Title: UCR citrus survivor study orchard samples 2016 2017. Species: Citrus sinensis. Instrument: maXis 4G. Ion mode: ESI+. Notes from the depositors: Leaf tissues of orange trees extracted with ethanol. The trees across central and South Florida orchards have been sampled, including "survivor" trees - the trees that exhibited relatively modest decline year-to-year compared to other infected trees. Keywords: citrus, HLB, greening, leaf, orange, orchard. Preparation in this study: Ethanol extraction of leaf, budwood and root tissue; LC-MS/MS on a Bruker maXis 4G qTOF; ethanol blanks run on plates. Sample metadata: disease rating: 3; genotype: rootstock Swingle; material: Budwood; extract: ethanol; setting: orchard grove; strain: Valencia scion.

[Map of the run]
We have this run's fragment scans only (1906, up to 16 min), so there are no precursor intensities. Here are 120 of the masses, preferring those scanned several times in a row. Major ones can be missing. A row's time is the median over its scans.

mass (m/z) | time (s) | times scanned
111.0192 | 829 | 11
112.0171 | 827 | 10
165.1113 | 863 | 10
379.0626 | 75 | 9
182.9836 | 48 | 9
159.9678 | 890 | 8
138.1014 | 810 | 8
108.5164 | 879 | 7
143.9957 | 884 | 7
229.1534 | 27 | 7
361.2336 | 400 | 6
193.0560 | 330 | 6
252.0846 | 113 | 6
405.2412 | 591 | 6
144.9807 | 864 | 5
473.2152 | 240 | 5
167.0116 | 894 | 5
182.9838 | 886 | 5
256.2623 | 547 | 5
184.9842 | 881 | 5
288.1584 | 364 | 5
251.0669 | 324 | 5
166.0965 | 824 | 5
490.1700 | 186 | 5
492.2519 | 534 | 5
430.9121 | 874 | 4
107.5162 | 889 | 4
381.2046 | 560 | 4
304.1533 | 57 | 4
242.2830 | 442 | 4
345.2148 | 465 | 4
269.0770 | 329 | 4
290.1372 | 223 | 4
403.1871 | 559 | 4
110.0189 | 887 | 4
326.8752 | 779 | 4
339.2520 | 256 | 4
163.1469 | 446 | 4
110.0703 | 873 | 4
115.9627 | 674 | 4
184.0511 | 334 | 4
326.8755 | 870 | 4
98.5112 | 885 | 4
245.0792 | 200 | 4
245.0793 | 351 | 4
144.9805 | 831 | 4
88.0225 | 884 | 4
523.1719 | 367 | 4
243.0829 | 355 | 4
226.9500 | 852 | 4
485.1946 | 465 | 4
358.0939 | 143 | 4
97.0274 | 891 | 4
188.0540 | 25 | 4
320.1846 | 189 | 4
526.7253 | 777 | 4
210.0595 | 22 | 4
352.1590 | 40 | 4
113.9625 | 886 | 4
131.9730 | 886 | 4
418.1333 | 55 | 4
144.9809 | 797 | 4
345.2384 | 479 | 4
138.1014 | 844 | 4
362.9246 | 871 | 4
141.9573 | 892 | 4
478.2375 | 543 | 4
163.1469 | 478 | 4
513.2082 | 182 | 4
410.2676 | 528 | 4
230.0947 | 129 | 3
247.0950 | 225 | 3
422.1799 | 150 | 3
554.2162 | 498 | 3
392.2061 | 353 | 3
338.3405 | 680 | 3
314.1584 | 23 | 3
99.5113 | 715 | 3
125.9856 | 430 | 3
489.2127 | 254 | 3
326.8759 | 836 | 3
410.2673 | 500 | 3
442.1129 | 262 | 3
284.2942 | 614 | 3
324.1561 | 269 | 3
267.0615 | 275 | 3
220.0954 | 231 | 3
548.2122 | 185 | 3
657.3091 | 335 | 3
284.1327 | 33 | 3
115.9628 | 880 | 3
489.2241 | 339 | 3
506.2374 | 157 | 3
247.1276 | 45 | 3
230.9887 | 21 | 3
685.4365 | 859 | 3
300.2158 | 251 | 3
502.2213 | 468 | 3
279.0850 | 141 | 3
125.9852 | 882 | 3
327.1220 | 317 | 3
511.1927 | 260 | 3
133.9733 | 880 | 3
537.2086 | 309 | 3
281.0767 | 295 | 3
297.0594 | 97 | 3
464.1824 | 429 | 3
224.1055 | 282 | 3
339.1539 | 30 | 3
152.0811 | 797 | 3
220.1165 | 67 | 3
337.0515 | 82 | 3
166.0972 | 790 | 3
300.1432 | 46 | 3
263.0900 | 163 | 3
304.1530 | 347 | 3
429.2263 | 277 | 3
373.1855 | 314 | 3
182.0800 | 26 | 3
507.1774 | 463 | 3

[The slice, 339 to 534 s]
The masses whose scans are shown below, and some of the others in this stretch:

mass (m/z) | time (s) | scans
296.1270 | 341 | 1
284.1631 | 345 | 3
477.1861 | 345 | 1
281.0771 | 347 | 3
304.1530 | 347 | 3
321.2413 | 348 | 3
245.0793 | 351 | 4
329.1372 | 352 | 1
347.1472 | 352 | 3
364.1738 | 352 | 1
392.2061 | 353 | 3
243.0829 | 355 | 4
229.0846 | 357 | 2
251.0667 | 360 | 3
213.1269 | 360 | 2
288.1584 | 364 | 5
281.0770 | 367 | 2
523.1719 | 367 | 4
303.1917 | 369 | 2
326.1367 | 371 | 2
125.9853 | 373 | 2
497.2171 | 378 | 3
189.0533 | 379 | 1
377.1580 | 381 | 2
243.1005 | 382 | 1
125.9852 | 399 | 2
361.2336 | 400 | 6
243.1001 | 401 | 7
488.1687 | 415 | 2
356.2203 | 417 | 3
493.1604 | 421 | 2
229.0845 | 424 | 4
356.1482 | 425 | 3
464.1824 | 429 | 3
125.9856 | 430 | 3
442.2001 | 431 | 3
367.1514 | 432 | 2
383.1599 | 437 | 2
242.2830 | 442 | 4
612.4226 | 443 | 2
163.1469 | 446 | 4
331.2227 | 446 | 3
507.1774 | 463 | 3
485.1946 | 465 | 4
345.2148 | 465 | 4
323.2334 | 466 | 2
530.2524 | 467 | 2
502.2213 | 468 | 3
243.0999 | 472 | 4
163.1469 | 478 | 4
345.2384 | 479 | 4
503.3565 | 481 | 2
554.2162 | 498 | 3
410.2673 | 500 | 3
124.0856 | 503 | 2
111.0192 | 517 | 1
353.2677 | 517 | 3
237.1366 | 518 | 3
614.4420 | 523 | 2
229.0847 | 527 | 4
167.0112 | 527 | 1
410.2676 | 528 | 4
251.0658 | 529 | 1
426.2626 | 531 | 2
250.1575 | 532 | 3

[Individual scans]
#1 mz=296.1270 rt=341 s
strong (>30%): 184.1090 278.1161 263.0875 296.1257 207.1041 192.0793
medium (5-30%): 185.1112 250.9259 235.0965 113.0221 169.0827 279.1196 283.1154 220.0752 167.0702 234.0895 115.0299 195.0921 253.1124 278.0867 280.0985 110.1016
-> Best ion formula, uncertain: C18H18NO3+.

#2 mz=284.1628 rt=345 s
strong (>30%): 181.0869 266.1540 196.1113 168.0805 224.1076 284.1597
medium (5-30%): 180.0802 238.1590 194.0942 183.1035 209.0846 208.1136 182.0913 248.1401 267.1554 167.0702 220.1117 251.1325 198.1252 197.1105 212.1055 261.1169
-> C18H22NO2+; most likely C18H21NO2 as [M+H]+. No structure assigned.
Assigned peaks:
168.0805: C12H10N+
180.0802: C13H10N+
194.0942: C14H12N+ (C4H10O2 lost)
196.1113: C14H14N+ (C4H8O2 lost)
198.1252: C14H16N+ (C4H6O2 lost)
212.1055: C14H14NO+ (C4H8O lost)
220.1117: C16H14N+
238.1590: C17H20N+ (CH2O2 lost)
248.1401: C18H18N+ (2 H2O lost)
266.1540: C18H20NO+ (H2O lost)
284.1597: precursor

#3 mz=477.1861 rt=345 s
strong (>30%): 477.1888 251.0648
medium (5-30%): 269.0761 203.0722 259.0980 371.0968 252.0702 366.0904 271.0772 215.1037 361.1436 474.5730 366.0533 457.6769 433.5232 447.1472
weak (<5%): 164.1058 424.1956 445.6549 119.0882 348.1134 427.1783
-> Best ion formula, uncertain: C26H30NaO7+. This ion alone may not settle the call.

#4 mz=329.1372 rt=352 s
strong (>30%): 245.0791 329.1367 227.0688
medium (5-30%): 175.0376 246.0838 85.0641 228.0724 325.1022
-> Composition C19H21O5+; not identified further.
Assigned peaks:
85.0641: C5H9O+
175.0376: C10H7O3+
227.0688: C14H11O3+
245.0791: C14H13O4+ (C5H8O lost)
329.1367: precursor
Structure candidates for C19H22O6 [M+H-H2O]+, most likely first:
13% CC(C)CC(=O)OC1C(O)c2c(ccc3ccc(=O)oc23)OC1(C)C
87% none of these

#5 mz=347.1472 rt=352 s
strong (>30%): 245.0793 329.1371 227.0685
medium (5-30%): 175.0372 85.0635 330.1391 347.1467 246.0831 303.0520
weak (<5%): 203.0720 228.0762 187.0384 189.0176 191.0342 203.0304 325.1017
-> C19H23O6+; most likely C19H22O6 as [M+H]+. No structure assigned.
Assigned peaks:
85.0635: C5H9O+
175.0372: C10H7O3+
187.0384: C11H7O3+
227.0685: C14H11O3+
245.0793: C14H13O4+
329.1371: C19H21O5+ (H2O lost)
347.1467: precursor
Structure candidates for C19H22O6 [M+H]+, most likely first:
47% CC(C)CC(=O)OC1C(O)c2c(ccc3ccc(=O)oc23)OC1(C)C
8% CCC(C)C(=O)OC1C(O)c2c(ccc3ccc(=O)oc23)OC1(C)C
3% CC(C)CC(=O)OC1c2c(ccc3ccc(=O)oc23)OC(C)(C)C1O
42% none of these

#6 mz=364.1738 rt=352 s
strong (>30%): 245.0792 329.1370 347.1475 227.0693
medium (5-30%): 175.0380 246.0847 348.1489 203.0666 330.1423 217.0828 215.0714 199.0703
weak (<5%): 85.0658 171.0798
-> Elutes with scan 5, and together they fit one molecule, C19H22O6, as [M+H]+ there and [M+NH4]+ here. [M+NH4]+ of C19H22O6; a weak lead is CC(C)CC(=O)OC1C(O)c2c(ccc3ccc(=O)oc23)OC1(C)C or something close to it. Likely class: Coumarins and derivatives.
Assigned peaks:
171.0798: C12H11O+
175.0380: C10H7O3+
217.0828: C13H13O3+
245.0792: C14H13O4+
329.1370: C19H21O5+ (H2O + NH3 lost)
347.1475: C19H23O6+ (NH3 lost)
Structure candidates for C19H22O6 [M+NH4]+, most likely first:
34% CC(C)CC(=O)OC1C(O)c2c(ccc3ccc(=O)oc23)OC1(C)C
8% CC(C)CC(=O)OC1c2c(ccc3ccc(=O)oc23)OC(C)(C)C1O
6% CCC(C)C(=O)OC1C(O)c2c(ccc3ccc(=O)oc23)OC1(C)C
3% CCC(C)C(=O)OC1c2c(ccc3ccc(=O)oc23)OC(C)(C)C1O
49% none of these

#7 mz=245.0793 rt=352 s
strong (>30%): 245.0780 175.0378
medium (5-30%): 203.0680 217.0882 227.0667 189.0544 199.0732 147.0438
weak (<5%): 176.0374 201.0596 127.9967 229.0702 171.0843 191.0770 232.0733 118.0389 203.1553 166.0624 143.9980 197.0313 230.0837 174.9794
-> Composition C14H13O4+; not identified further. Likely class: Coumarins and derivatives. May be an in-source fragment.
Assigned peaks:
147.0438: C9H7O2+ (C5H6O2 lost)
175.0378: C10H7O3+ (C4H6O lost)
189.0544: C11H9O3+ (C3H4O lost)
199.0732: C13H11O2+ (CH2O2 lost)
203.0680: C12H11O3+ (C2H2O lost)
227.0667: C14H11O3+ (H2O lost)
245.0780: precursor

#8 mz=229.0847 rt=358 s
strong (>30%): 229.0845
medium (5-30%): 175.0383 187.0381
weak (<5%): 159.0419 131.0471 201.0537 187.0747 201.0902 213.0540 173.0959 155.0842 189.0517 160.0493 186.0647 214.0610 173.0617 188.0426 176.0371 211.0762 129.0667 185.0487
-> C14H13O3+; most likely C14H12O3 as [M+H]+. No structure assigned.
Assigned peaks:
131.0471: C9H7O+ (C5H6O2 lost)
155.0842: C12H11+ (C2H2O3 lost)
159.0419: C10H7O2+ (C4H6O lost)
173.0959: C12H13O+ (C2O2 lost)
175.0383: C10H7O3+ (C4H6 lost)
187.0381: C11H7O3+ (C3H6 lost)
187.0747: C12H11O2+ (C2H2O lost)
189.0517: C11H9O3+ (C3H4 lost)
201.0537: C12H9O3+ (C2H4 lost)
201.0902: C13H13O2+ (CO lost)
213.0540: C13H9O3+ (CH4 lost)
229.0845: precursor
Structure candidates for C14H12O3 [M+H]+, most likely first:
19% Seselin, CC1(C)C=Cc2c(ccc3ccc(=O)oc23)O1
11% Xanthyletin, CC1(C)C=Cc2cc3ccc(=O)oc3cc2O1
70% none of these

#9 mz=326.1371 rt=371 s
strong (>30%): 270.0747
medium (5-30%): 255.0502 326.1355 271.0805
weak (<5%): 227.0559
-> Composition C19H20NO4+; not identified further.
Assigned peaks:
270.0747: C15H12NO4+ (C4H8 lost)
326.1355: precursor
Structure candidates for C19H19NO4 [M+H]+, most likely first:
22% Junosine, CC(C)=CCc1c(O)cc2c(c1O)c(=O)c1cccc(O)c1n2C
10% Buxifoliadine C, COc1cc2[nH]c3c(O)cccc3c(=O)c2c(O)c1CC=C(C)C
6% Glycocitrine-I, CC(C)=CCc1c(O)cc(O)c2c(=O)c3cccc(O)c3n(C)c12
62% none of these

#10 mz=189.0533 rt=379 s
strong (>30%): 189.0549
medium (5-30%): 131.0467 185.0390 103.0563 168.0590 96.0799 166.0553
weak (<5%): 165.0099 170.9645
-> Composition C11H9O3+; not identified further. This scan alone may not settle the call.

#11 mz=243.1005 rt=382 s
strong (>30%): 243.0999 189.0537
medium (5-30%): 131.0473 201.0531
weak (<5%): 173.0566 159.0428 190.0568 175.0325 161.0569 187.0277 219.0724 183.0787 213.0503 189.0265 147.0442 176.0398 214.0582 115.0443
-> Composition C15H15O3+; not identified further.
Assigned peaks:
131.0473: C9H7O+
147.0442: C9H7O2+ (C6H8O lost)
159.0428: C10H7O2+ (C5H8O lost)
183.0787: C13H11O+ (C2H4O2 lost)
189.0537: C11H9O3+ (C4H6 lost)
201.0531: C12H9O3+ (C3H6 lost)
243.0999: precursor

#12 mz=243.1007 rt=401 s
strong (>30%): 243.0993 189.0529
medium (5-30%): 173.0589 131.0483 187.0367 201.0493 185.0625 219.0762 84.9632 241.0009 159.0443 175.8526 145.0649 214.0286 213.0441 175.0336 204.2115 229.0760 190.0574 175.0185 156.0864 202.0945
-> Composition C15H15O3+; not identified further. Likely class: Coumarins and derivatives.
Assigned peaks:
131.0483: C9H7O+
145.0649: C10H9O+ (C5H6O2 lost)
173.0589: C11H9O2+ (C4H6O lost)
187.0367: C11H7O3+ (C4H8 lost)
189.0529: C11H9O3+ (C4H6 lost)
243.0993: precursor
Structure candidates for C15H16O4 [M+H-H2O]+, most likely first:
21% Auraptenol, C=C(C)C(O)Cc1c(OC)ccc2ccc(=O)oc12
79% none of these

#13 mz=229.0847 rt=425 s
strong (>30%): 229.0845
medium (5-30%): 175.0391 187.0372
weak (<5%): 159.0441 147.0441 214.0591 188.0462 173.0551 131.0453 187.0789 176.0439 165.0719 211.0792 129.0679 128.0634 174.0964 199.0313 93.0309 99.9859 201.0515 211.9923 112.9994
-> C14H13O3+; most likely C14H12O3 as [M+H]+. No structure assigned.
Assigned peaks:
129.0679: C10H9+
147.0441: C9H7O2+ (C5H6O lost)
159.0441: C10H7O2+ (C4H6O lost)
175.0391: C10H7O3+ (C4H6 lost)
187.0372: C11H7O3+ (C3H6 lost)
201.0515: C12H9O3+ (C2H4 lost)
229.0845: precursor
Structure candidates for C14H12O3 [M+H]+, most likely first:
19% Seselin, CC1(C)C=Cc2c(ccc3ccc(=O)oc23)O1
11% Xanthyletin, CC1(C)C=Cc2cc3ccc(=O)oc3cc2O1
70% none of these

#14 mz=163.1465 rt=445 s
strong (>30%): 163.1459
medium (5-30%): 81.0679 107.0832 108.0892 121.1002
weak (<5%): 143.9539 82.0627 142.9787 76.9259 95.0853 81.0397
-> Composition C12H19+; not identified further. This scan alone may not settle the call.

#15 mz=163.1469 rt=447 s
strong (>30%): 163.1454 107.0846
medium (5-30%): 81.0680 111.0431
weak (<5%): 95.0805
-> Composition C12H19+; not identified further.
Assigned peaks:
81.0680: C6H9+ (C6H10 lost)
107.0846: C8H11+ (C4H8 lost)
163.1454: precursor

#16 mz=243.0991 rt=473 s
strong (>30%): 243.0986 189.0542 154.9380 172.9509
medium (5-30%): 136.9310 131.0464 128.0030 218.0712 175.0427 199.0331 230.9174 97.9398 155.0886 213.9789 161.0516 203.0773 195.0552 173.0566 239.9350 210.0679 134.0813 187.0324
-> Best ion formula, uncertain: C13H16NaO3+. Much of the strong signal is not assigned to this ion.

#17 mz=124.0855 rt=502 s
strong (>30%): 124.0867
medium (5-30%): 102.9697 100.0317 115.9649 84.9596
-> Likely inorganic or metal-containing ion. This scan alone may not settle the call.

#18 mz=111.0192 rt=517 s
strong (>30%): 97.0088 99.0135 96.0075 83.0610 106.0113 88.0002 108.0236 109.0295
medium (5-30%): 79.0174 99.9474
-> By mass alone: 96.0075 C4H2NO2+.

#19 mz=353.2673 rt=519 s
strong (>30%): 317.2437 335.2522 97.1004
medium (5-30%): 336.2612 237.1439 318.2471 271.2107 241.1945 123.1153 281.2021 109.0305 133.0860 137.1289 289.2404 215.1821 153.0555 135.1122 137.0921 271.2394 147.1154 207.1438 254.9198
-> Best ion formula, uncertain: C21H37O4+. Much of the strong signal is not assigned to this ion.

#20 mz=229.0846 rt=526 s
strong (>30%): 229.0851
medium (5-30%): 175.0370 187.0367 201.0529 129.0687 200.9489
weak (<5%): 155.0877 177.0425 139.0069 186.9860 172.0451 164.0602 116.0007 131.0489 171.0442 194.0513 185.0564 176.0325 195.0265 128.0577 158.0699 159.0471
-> Best ion formula, uncertain: C14H13O3+.
Assigned peaks:
129.0687: C10H9+
131.0489: C9H7O+ (C5H6O2 lost)
171.0442: C11H7O2+ (C3H6O lost)
175.0370: C10H7O3+ (C4H6 lost)
187.0367: C11H7O3+ (C3H6 lost)
201.0529: C12H9O3+ (C2H4 lost)
229.0851: precursor
Structure candidates for C14H12O3 [M+H]+, most likely first:
19% angenomalin, C=C(C)C1Cc2c(ccc3ccc(=O)oc23)O1
6% 2-prop-1-en-2-yl-2,3-dihydrofuro[2,3-g]chromen-6-one, C=C(C)C1Cc2cc3oc(=O)ccc3cc2O1
75% none of these

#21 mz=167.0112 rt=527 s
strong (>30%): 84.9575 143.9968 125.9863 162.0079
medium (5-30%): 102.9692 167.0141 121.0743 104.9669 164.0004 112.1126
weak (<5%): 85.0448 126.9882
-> Likely inorganic or metal-containing ion.

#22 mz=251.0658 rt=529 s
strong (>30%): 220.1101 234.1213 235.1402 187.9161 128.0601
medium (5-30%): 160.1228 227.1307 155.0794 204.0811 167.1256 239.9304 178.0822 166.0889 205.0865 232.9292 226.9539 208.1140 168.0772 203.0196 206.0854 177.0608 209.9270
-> Best ion formula, uncertain: C14H12NaO3+. This ion alone may not settle the call.

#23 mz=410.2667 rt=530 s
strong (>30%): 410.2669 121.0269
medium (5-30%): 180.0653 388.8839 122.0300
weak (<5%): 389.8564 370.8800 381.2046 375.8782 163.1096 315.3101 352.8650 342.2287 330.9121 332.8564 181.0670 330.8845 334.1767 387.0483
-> Best ion formula, uncertain: C26H36NO3+. This scan alone may not settle the call.
Assigned peaks:
121.0269: C7H5O2+
163.1096: C11H15O+
180.0653: C9H10NO3+
410.2669: precursor

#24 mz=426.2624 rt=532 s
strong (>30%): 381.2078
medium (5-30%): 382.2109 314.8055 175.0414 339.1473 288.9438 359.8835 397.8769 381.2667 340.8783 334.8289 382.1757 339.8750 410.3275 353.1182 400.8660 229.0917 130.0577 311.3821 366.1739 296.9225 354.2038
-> Best ion formula, uncertain: C26H36NO4+. This scan alone may not settle the call.

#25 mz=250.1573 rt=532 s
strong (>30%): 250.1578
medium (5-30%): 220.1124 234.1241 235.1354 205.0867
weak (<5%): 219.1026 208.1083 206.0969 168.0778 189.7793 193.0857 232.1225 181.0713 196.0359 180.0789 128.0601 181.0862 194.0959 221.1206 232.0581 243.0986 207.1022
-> C18H20N+; most likely C18H19N as [M+H]+. No structure assigned.
Assigned peaks:
180.0789: C13H10N+ (C5H10 lost)
194.0959: C14H12N+ (C4H8 lost)
220.1124: C16H14N+ (C2H6 lost)
234.1241: C17H16N+ (CH4 lost)
250.1578: precursor

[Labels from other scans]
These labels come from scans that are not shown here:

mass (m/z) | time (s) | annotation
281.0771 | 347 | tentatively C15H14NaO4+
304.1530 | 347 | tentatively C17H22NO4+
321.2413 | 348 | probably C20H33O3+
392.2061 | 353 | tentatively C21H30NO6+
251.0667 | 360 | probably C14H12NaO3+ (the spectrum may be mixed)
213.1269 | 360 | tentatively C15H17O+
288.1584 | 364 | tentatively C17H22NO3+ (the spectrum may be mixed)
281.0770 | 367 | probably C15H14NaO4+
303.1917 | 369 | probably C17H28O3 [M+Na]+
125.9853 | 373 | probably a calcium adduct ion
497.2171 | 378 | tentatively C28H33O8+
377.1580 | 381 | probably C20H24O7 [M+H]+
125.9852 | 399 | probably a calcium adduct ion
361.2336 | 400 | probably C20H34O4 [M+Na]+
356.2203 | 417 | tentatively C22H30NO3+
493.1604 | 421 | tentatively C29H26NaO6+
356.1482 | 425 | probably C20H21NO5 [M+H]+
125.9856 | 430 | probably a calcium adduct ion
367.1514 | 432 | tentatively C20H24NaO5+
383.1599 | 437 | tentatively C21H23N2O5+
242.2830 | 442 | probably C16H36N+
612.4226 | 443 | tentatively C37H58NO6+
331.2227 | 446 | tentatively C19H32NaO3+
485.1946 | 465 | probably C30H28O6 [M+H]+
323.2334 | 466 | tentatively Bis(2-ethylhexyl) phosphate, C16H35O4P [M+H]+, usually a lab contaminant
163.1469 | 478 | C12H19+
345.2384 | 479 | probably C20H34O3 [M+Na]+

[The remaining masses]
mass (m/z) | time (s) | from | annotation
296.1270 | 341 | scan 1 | tentatively C18H18NO3+
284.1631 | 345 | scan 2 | probably C18H21NO2 [M+H]+
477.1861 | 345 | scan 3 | tentatively C26H30NaO7+
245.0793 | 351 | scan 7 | C14H13O4+
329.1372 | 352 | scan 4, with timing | probably [M+H-H2O]+ of the molecule that gives 364.1738 (C19H22O6)
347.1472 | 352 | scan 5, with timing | probably [M+H]+ of the molecule that gives 364.1738 (C19H22O6)
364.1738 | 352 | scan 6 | tentatively CC(C)CC(=O)OC1C(O)c2c(ccc3ccc(=O)oc23)OC1(C)C or an isomer, C19H22O6 [M+NH4]+
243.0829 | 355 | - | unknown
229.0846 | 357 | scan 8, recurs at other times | probably C14H12O3 [M+H]+ (perhaps background, or a peak's tail)
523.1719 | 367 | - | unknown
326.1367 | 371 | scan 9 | C19H20NO4+
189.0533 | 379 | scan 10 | probably C11H9O3+
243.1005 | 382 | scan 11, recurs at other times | C15H15O3+ (perhaps background, or a peak's tail)
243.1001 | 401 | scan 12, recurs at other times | C15H15O3+ (perhaps background, or a peak's tail)
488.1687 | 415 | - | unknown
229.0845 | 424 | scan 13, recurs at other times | probably C14H12O3 [M+H]+ (perhaps background, or a peak's tail)
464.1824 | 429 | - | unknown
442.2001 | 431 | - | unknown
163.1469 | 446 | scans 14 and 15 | probably C12H19+
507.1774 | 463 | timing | probably [M+Na]+ of the molecule that gives 485.1946 (C30H28O6)
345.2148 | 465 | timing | probably [M+Na]+ of the molecule that gives 323.2334 (tentatively Bis(2-ethylhexyl) phosphate), usually a lab contaminant
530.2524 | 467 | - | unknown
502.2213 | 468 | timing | probably [M+NH4]+ of the molecule that gives 485.1946 (C30H28O6)
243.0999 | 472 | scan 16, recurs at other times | tentatively C13H16NaO3+ (the spectrum may be mixed) (perhaps background, or a peak's tail)
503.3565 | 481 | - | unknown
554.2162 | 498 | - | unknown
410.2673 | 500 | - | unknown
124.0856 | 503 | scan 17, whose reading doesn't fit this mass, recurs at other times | unknown (perhaps background, or a peak's tail)
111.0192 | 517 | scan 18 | unknown
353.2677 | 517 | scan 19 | tentatively C21H37O4+ (the spectrum may be mixed)
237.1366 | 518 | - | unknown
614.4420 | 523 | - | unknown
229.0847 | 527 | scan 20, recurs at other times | tentatively C14H13O3+ (perhaps background, or a peak's tail)
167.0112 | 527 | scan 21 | probably an inorganic or metal-containing ion
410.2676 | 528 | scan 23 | tentatively C26H36NO3+
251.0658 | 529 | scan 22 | tentatively C14H12NaO3+
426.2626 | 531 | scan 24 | tentatively C26H36NO4+
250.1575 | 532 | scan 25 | probably C18H19N [M+H]+

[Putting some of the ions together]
- At 352 s, 3 masses probably come from one molecule, tentatively CC(C)CC(=O)OC1C(O)c2c(ccc3ccc(=O)oc23)OC1(C)C or an isomer (C19H22O6): 364.1738 [M+NH4]+, 347.1472 [M+H]+ and 329.1372 [M+H-H2O]+.
- At 465 s, 3 masses probably come from one molecule, C30H28O6: 485.1946 [M+H]+, 507.1774 [M+Na]+ and 502.2213 [M+NH4]+.
- At 466 s, 2 masses probably come from one molecule, tentatively Bis(2-ethylhexyl) phosphate (C16H35O4P), usually a lab contaminant: 323.2334 [M+H]+ and 345.2148 [M+Na]+.